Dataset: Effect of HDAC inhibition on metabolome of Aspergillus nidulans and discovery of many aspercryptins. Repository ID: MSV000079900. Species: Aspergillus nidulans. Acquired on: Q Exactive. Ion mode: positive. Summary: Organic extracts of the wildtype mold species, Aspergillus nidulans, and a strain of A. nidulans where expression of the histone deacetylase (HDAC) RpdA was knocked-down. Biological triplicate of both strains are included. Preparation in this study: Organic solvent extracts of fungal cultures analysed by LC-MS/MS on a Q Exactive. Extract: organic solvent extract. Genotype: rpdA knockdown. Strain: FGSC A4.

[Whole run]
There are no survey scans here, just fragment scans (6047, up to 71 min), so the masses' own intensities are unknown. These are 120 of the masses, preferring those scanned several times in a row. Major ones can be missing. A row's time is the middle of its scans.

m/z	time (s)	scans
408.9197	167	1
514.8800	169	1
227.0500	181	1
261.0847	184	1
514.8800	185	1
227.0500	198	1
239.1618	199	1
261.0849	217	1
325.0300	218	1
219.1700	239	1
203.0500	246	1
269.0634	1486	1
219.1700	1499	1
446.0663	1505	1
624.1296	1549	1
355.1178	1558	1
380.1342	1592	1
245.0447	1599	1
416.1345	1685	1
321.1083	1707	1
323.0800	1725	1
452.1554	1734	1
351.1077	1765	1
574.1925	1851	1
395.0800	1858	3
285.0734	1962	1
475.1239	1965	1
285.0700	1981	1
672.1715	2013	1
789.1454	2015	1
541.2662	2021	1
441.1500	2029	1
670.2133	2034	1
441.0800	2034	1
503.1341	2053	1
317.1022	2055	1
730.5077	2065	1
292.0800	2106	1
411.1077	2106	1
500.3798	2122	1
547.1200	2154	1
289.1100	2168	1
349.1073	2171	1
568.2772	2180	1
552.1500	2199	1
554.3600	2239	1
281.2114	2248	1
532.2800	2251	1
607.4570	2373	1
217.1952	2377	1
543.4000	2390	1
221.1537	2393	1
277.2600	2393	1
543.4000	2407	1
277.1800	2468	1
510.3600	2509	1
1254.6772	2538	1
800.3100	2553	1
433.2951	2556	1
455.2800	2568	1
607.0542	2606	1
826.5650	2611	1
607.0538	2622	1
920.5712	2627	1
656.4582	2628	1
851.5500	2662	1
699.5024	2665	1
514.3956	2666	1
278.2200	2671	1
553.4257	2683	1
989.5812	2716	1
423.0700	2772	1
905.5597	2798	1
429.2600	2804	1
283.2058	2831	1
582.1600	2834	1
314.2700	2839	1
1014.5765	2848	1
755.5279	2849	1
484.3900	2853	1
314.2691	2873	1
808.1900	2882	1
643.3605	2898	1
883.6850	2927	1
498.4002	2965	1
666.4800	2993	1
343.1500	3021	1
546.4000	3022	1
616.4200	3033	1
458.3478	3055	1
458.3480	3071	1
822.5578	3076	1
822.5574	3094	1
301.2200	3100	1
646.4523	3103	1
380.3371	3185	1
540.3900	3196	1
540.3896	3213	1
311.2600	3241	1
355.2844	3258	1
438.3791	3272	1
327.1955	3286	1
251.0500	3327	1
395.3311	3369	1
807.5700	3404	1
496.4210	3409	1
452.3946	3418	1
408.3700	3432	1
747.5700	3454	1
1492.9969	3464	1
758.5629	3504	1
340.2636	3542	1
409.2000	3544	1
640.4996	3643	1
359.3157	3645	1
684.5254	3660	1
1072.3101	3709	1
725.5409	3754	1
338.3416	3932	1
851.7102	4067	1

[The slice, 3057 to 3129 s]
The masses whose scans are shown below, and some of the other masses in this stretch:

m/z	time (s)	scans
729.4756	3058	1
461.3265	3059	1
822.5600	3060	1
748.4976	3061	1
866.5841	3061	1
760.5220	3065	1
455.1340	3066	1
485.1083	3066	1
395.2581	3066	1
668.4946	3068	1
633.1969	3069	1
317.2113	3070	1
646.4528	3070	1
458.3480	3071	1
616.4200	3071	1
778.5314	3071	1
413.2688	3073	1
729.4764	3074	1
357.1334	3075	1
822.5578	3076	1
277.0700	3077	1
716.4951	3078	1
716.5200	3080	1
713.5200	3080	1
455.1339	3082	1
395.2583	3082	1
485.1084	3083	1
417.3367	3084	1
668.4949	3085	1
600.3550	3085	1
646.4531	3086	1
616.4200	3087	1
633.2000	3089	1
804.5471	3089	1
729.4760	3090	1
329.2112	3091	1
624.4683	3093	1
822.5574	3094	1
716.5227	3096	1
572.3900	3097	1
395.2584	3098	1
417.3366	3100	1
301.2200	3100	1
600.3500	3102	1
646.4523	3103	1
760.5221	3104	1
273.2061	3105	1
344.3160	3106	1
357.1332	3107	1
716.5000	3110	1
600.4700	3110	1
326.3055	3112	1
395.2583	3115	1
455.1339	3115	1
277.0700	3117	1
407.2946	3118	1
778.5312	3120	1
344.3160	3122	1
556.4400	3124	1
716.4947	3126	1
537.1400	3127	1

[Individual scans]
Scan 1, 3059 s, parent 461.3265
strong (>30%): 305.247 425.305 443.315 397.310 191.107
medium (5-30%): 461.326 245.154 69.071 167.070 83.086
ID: Ion formula C28H45O5+; adduct and structure open. Confidence 1.00.
Annotated peaks: 461.326: C28H45O5+ precursor; 425.305: C28H41O3+ (loss of 2 H2O); 397.310: C27H41O2+ (loss of CH2O2 + H2O); 305.247: C20H33O2+; 245.154: C16H21O2+; 191.107: C12H15O2+; 167.070: C9H11O3+; 83.086: C6H11+; 69.071: C5H9+

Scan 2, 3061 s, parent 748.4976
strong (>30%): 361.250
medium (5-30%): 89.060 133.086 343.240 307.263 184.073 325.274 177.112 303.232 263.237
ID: Small ions: 133.086 C6H13O3+, 89.060 C4H9O2+. Often a marker: 133.086 (polyethylene glycol unit), 89.060 (polyethylene glycol unit); isomers are possible.

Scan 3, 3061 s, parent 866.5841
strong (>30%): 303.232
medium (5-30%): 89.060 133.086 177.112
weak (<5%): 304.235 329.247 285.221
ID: Small ions: 133.086 C6H13O3+, 89.060 C4H9O2+. Often a marker: 133.086 (polyethylene glycol unit), 89.060 (polyethylene glycol unit); isomers are possible.

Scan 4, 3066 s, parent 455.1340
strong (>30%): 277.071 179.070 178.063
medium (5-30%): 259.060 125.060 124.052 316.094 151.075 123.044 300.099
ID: Ion C24H23O9+, likely [M+H]+ of C24H22O9; structure open. Confidence 0.90.
Annotated peaks: 277.071: C14H13O6+; 259.060: C14H11O5+; 179.070: C10H11O3+; 178.063: C10H10O3+•; 151.075: C9H11O2+; 125.060: C7H9O2+; 124.052: C7H8O2+•; 123.044: C7H7O2+

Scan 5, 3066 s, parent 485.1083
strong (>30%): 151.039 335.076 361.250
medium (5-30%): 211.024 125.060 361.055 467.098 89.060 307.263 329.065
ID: Ion C24H21O11+, likely [M+H]+ of C24H20O11; structure open. Confidence 0.99.
Annotated peaks: 467.098: C24H19O10+ (loss of H2O); 211.024: C9H7O6+; 151.039: C8H7O3+; 125.060: C7H9O2+; 89.060: C4H9O2+

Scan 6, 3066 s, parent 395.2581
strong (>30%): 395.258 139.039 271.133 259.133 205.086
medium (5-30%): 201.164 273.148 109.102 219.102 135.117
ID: Best ion formula, uncertain: C26H35O3+. Confidence 0.81.
Annotated peaks: 395.258: C26H35O3+ precursor; 259.133: C16H19O3+; 219.102: C13H15O3+; 205.086: C12H13O3+; 201.164: C15H21+; 139.039: C7H7O3+; 135.117: C10H15+; 109.102: C8H13+

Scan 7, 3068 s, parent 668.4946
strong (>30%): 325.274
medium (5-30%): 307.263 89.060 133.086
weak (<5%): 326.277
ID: Ion C34H70NO11+, likely [M+NH4]+ of C34H66O11; structure open.

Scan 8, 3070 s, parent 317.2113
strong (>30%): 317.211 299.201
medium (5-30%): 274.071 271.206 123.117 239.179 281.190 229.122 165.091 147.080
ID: Ion formula C20H29O3+; adduct and structure open. Possibly formed in the source. Confidence 1.00.
Annotated peaks: 317.211: C20H29O3+ precursor; 299.201: C20H27O2+ (loss of H2O); 281.190: C20H25O+ (loss of 2 H2O); 271.206: C19H27O+ (loss of CH2O2); 239.179: C18H23+ (loss of C2H6O3); 229.122: C15H17O2+ (loss of C5H12O); 165.091: C10H13O2+; 147.080: C10H11O+; 123.117: C9H15+

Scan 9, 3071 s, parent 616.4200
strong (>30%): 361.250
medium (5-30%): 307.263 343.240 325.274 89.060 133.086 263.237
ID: Small ions: 133.086 C6H13O3+, 89.060 C4H9O2+.

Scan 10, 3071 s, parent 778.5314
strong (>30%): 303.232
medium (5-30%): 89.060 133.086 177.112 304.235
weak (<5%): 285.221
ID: Small ions: 133.086 C6H13O3+, 89.060 C4H9O2+. Often a marker: 133.086 (polyethylene glycol unit), 89.060 (polyethylene glycol unit); isomers are possible.

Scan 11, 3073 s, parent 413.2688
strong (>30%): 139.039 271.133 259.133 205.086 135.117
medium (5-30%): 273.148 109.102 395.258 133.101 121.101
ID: Ion formula C26H37O4+; adduct and structure open. Confidence 0.99.
Annotated peaks: 395.258: C26H35O3+ (loss of H2O); 271.133: C17H19O3+; 259.133: C16H19O3+; 205.086: C12H13O3+; 139.039: C7H7O3+; 135.117: C10H15+; 133.101: C10H13+; 121.101: C9H13+; 109.102: C8H13+

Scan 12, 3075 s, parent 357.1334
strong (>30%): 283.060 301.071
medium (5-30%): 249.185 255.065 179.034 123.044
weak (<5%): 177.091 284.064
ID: Ion C20H21O6+, likely [M+H]+ of C20H20O6; structure open. Confidence 0.85.
Annotated peaks: 301.071: C16H13O6+ (loss of C4H8); 283.060: C16H11O5+ (loss of C4H10O); 255.065: C15H11O4+; 179.034: C9H7O4+; 177.091: C11H13O2+; 123.044: C7H7O2+

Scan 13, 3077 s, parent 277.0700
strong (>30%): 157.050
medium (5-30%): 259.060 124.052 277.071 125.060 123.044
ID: C14H13O6+ fits the precursor's mass; [M+H]+ of C14H12O6. Structure not assigned.
Annotated peaks: 277.071: C14H13O6+ precursor; 259.060: C14H11O5+ (loss of H2O); 157.050: C7H9O4+; 125.060: C7H9O2+; 123.044: C7H7O2+

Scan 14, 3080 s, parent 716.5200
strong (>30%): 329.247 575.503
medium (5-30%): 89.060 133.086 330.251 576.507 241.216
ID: Level 3: PE 34:2 | C39H74NO8P | [M+H]+.
Annotated peaks: 575.503: C37H67O4+; 329.247: C22H33O2+; 241.216: C15H29O2+

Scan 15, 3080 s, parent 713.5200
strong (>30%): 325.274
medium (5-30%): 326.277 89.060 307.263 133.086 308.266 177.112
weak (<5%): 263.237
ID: Best ion formula, uncertain: C40H73O10+.

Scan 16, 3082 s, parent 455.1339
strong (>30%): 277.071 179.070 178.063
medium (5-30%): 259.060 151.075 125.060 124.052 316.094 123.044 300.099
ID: Ion formula C24H23O9+; adduct and structure open. Confidence 0.95.
Annotated peaks: 277.071: C14H13O6+; 259.060: C14H11O5+; 179.070: C10H11O3+; 178.063: C10H10O3+•; 151.075: C9H11O2+; 125.060: C7H9O2+; 124.052: C7H8O2+•; 123.044: C7H7O2+

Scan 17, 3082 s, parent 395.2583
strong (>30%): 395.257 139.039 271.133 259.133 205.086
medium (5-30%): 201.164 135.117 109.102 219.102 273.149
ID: Best ion formula, uncertain: C26H35O3+. Confidence 0.81.
Annotated peaks: 395.257: C26H35O3+ precursor; 273.149: C17H21O3+; 271.133: C17H19O3+; 259.133: C16H19O3+; 219.102: C13H15O3+; 205.086: C12H13O3+; 201.164: C15H21+; 139.039: C7H7O3+; 135.117: C10H15+; 109.102: C8H13+

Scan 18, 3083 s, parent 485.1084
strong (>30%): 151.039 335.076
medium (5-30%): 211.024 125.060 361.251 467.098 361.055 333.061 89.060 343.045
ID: Ion formula C24H21O11+; adduct and structure open. Confidence 0.98.
Annotated peaks: 467.098: C24H19O10+ (loss of H2O); 361.055: C17H13O9+; 343.045: C17H11O8+; 335.076: C16H15O8+; 333.061: C16H13O8+; 211.024: C9H7O6+; 151.039: C8H7O3+; 125.060: C7H9O2+; 89.060: C4H9O2+

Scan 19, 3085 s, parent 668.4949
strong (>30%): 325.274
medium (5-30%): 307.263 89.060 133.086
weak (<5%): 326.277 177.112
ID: Ion C34H70NO11+, likely [M+NH4]+ of C34H66O11; structure open. Confidence 0.91.
Annotated peaks: 325.274: C20H37O3+; 307.263: C20H35O2+; 177.112: C8H17O4+; 133.086: C6H13O3+; 89.060: C4H9O2+

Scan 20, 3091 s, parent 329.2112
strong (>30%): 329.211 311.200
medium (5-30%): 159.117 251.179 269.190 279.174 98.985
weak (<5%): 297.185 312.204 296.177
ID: Ion formula C21H29O3+; adduct and structure open. Confidence 0.99.
Annotated peaks: 329.211: C21H29O3+ precursor; 311.200: C21H27O2+ (loss of H2O); 297.185: C20H25O2+ (loss of CH4O); 279.174: C20H23O+; 269.190: C19H25O+ (loss of C2H4O2); 251.179: C19H23+ (loss of C2H6O3); 159.117: C12H15+

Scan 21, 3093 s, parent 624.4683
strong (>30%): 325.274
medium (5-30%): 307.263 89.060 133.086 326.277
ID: Ion C32H66NO10+, likely [M+NH4]+ of C32H62O10; structure open.

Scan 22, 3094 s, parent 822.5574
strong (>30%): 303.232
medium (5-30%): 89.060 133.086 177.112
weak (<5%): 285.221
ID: Best ion formula, uncertain: C40H81NNaO14+. This ion alone may not settle the call.

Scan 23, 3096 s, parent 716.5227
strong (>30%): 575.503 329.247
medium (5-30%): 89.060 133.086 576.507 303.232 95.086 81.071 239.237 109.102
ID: Level 3: PE 34:2 | C39H74NO8P | [M+H]+.
Annotated peaks: 575.503: C37H67O4+; 329.247: C22H33O2+; 303.232: C20H31O2+; 239.237: C16H31O+; 109.102: C8H13+; 95.086: C7H11+; 81.071: C6H9+

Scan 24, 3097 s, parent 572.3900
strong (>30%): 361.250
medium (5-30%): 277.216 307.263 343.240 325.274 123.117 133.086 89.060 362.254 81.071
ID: Small ions: 133.086 C6H13O3+, 123.117 C9H15+, 89.060 C4H9O2+, 81.071 C6H9+.

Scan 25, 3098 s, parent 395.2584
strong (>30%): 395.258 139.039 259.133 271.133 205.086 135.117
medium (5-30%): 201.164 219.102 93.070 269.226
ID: Best ion formula, uncertain: C26H35O3+. Confidence 0.81.
Annotated peaks: 395.258: C26H35O3+ precursor; 271.133: C17H19O3+; 269.226: C20H29+; 259.133: C16H19O3+; 219.102: C13H15O3+; 205.086: C12H13O3+; 201.164: C15H21+; 139.039: C7H7O3+; 135.117: C10H15+; 93.070: C7H9+

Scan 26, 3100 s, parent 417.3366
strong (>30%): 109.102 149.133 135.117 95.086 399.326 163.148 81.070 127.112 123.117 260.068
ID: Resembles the [M+H-H2O]+ spectrum of Lithocholic acid (CC(CCC(=O)O)C1CCC2C3CCC4CC(O)CCC4(C)C3CCC12C, m/z 359.2945); the precursor differs by +C3H6O. Ion formula C27H45O3+. Treat the relationship as a lead only.
Annotated peaks: 399.326: C27H43O2+ (loss of H2O); 163.148: C12H19+; 149.133: C11H17+; 135.117: C10H15+; 127.112: C8H15O+; 123.117: C9H15+; 109.102: C8H13+; 95.086: C7H11+; 81.070: C6H9+

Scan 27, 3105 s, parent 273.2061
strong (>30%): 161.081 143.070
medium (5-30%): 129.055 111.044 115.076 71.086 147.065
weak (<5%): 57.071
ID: Ion C15H29O4+, likely [M+H]+ of C15H28O4; structure open. Confidence 0.98.
Annotated peaks: 161.081: C7H13O4+; 147.065: C6H11O4+; 143.070: C7H11O3+; 129.055: C6H9O3+; 115.076: C6H11O2+; 111.044: C6H7O2+; 71.086: C5H11+; 57.071: C4H9+

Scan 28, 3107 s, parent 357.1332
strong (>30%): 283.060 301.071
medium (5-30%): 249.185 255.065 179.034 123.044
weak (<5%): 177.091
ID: Ion C20H21O6+, likely [M+H]+ of C20H20O6; structure open. Confidence 0.85.
Annotated peaks: 301.071: C16H13O6+ (loss of C4H8); 283.060: C16H11O5+ (loss of C4H10O); 255.065: C15H11O4+; 179.034: C9H7O4+; 177.091: C11H13O2+; 123.044: C7H7O2+

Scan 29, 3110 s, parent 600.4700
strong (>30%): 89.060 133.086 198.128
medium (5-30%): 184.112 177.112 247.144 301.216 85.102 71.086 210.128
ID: Ion formula C30H66NO10+; adduct and structure open. Confidence 0.91.
Annotated peaks: 301.216: C20H29O2+; 210.128: C15H16N+; 198.128: C14H16N+; 184.112: C13H14N+; 177.112: C8H17O4+; 133.086: C6H13O3+; 89.060: C4H9O2+; 85.102: C6H13+; 71.086: C5H11+

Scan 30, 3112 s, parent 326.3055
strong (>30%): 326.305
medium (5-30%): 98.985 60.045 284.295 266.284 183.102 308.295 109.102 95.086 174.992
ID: Ion C20H40NO2+, likely [M+H]+ of C20H39NO2; structure open. Confidence 0.72.
Annotated peaks: 326.305: C20H40NO2+ precursor; 308.295: C20H38NO+ (loss of H2O); 284.295: C18H38NO+ (loss of C2H2O); 266.284: C18H36N+ (loss of C2H4O2); 109.102: C8H13+; 95.086: C7H11+; 60.045: C2H6NO+

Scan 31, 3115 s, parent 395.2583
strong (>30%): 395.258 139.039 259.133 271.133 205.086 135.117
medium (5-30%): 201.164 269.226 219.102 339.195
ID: Best ion formula, uncertain: C26H35O3+. Confidence 0.81.
Annotated peaks: 395.258: C26H35O3+ precursor; 339.195: C22H27O3+ (loss of C4H8); 259.133: C16H19O3+; 219.102: C13H15O3+; 205.086: C12H13O3+; 201.164: C15H21+; 139.039: C7H7O3+; 135.117: C10H15+

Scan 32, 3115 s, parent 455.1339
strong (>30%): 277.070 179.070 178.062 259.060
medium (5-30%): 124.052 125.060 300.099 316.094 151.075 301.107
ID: Ion C24H23O9+, likely [M+H]+ of C24H22O9; structure open. Confidence 0.90.
Annotated peaks: 179.070: C10H11O3+; 178.062: C10H10O3+•; 151.075: C9H11O2+; 125.060: C7H9O2+; 124.052: C7H8O2+•

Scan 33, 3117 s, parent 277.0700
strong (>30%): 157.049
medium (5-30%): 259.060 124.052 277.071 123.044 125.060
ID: Best ion formula, uncertain: C14H13O6+. Confidence 0.53.
Annotated peaks: 277.071: C14H13O6+ precursor; 157.049: C7H9O4+; 125.060: C7H9O2+; 123.044: C7H7O2+

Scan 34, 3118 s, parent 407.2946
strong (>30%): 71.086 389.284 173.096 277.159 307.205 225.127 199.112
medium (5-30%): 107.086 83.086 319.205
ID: Ion formula C28H39O2+; adduct and structure open. Confidence 0.99.
Annotated peaks: 277.159: C20H21O+; 225.127: C16H17O+; 199.112: C14H15O+; 173.096: C12H13O+; 107.086: C8H11+; 83.086: C6H11+; 71.086: C5H11+

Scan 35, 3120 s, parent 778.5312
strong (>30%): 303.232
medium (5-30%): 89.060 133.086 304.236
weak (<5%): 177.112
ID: Small ions: 133.086 C6H13O3+, 89.060 C4H9O2+. Often a marker: 133.086 (polyethylene glycol unit), 89.060 (polyethylene glycol unit); isomers are possible.

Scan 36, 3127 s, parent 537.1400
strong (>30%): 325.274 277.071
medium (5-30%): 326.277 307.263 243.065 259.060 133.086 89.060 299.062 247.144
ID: Ion C28H25O11+, likely [M+H]+ of C28H24O11; structure open. Much of the strong signal is not assigned to this ion.

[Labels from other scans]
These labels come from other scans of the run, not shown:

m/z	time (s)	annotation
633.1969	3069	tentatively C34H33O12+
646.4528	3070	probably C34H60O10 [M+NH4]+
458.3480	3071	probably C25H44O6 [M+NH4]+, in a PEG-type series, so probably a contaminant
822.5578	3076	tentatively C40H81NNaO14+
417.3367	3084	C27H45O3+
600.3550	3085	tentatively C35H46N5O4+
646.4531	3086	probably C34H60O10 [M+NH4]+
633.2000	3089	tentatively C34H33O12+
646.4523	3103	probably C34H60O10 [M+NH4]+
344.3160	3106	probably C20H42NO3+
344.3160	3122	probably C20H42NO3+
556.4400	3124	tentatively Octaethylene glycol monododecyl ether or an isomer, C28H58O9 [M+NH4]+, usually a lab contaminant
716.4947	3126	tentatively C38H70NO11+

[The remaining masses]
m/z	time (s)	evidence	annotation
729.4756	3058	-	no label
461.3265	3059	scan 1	C28H45O5+
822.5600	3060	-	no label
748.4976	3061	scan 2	no label
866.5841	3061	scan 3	no label
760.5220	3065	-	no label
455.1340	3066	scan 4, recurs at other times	probably C24H22O9 [M+H]+ (perhaps background, or a peak's tail)
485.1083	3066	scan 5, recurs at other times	probably C24H20O11 [M+H]+ (perhaps background, or a peak's tail)
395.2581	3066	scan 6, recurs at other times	tentatively C26H35O3+ (perhaps background, or a peak's tail)
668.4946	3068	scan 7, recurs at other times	probably C34H66O11 [M+NH4]+ (perhaps background, or a peak's tail)
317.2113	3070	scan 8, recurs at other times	C20H29O3+ (perhaps background, or a peak's tail)
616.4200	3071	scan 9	no label
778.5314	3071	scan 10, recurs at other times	no label (perhaps background, or a peak's tail)
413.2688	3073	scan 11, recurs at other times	C26H37O4+ (perhaps background, or a peak's tail)
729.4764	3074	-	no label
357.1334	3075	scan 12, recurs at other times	probably C20H20O6 [M+H]+ (perhaps background, or a peak's tail)
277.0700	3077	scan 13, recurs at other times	probably C14H12O6 [M+H]+ (perhaps background, or a peak's tail)
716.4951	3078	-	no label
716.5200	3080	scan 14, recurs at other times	PE 34:2, C39H74NO8P [M+H]+ (perhaps background, or a peak's tail)
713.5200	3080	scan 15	tentatively C40H73O10+
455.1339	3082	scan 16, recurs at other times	C24H23O9+ (perhaps background, or a peak's tail)
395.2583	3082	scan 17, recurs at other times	tentatively C26H35O3+ (perhaps background, or a peak's tail)
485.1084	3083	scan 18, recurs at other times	C24H21O11+ (perhaps background, or a peak's tail)
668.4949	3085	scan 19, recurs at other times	probably C34H66O11 [M+NH4]+ (perhaps background, or a peak's tail)
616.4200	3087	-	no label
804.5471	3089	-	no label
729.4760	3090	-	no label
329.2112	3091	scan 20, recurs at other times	C21H29O3+ (perhaps background, or a peak's tail)
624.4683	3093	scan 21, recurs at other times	probably C32H62O10 [M+NH4]+ (perhaps background, or a peak's tail)
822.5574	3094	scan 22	tentatively C40H81NNaO14+
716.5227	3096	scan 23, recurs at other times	PE 34:2, C39H74NO8P [M+H]+ (perhaps background, or a peak's tail)
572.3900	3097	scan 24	no label
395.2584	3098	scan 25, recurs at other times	tentatively C26H35O3+ (perhaps background, or a peak's tail)
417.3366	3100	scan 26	C27H45O3+
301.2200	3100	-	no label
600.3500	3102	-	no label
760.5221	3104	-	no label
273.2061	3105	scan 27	probably C15H28O4 [M+H]+
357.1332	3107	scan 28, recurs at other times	probably C20H20O6 [M+H]+ (perhaps background, or a peak's tail)
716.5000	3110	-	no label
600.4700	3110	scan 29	C30H66NO10+
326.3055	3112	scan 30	probably C20H39NO2 [M+H]+
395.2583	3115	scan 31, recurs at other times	tentatively C26H35O3+ (perhaps background, or a peak's tail)
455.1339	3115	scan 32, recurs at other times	probably C24H22O9 [M+H]+ (perhaps background, or a peak's tail)
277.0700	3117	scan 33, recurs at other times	tentatively C14H13O6+ (perhaps background, or a peak's tail)
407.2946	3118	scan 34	C28H39O2+
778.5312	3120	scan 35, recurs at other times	no label (perhaps background, or a peak's tail)
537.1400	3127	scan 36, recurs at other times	probably C28H24O11 [M+H]+ (the spectrum may be mixed) (perhaps background, or a peak's tail)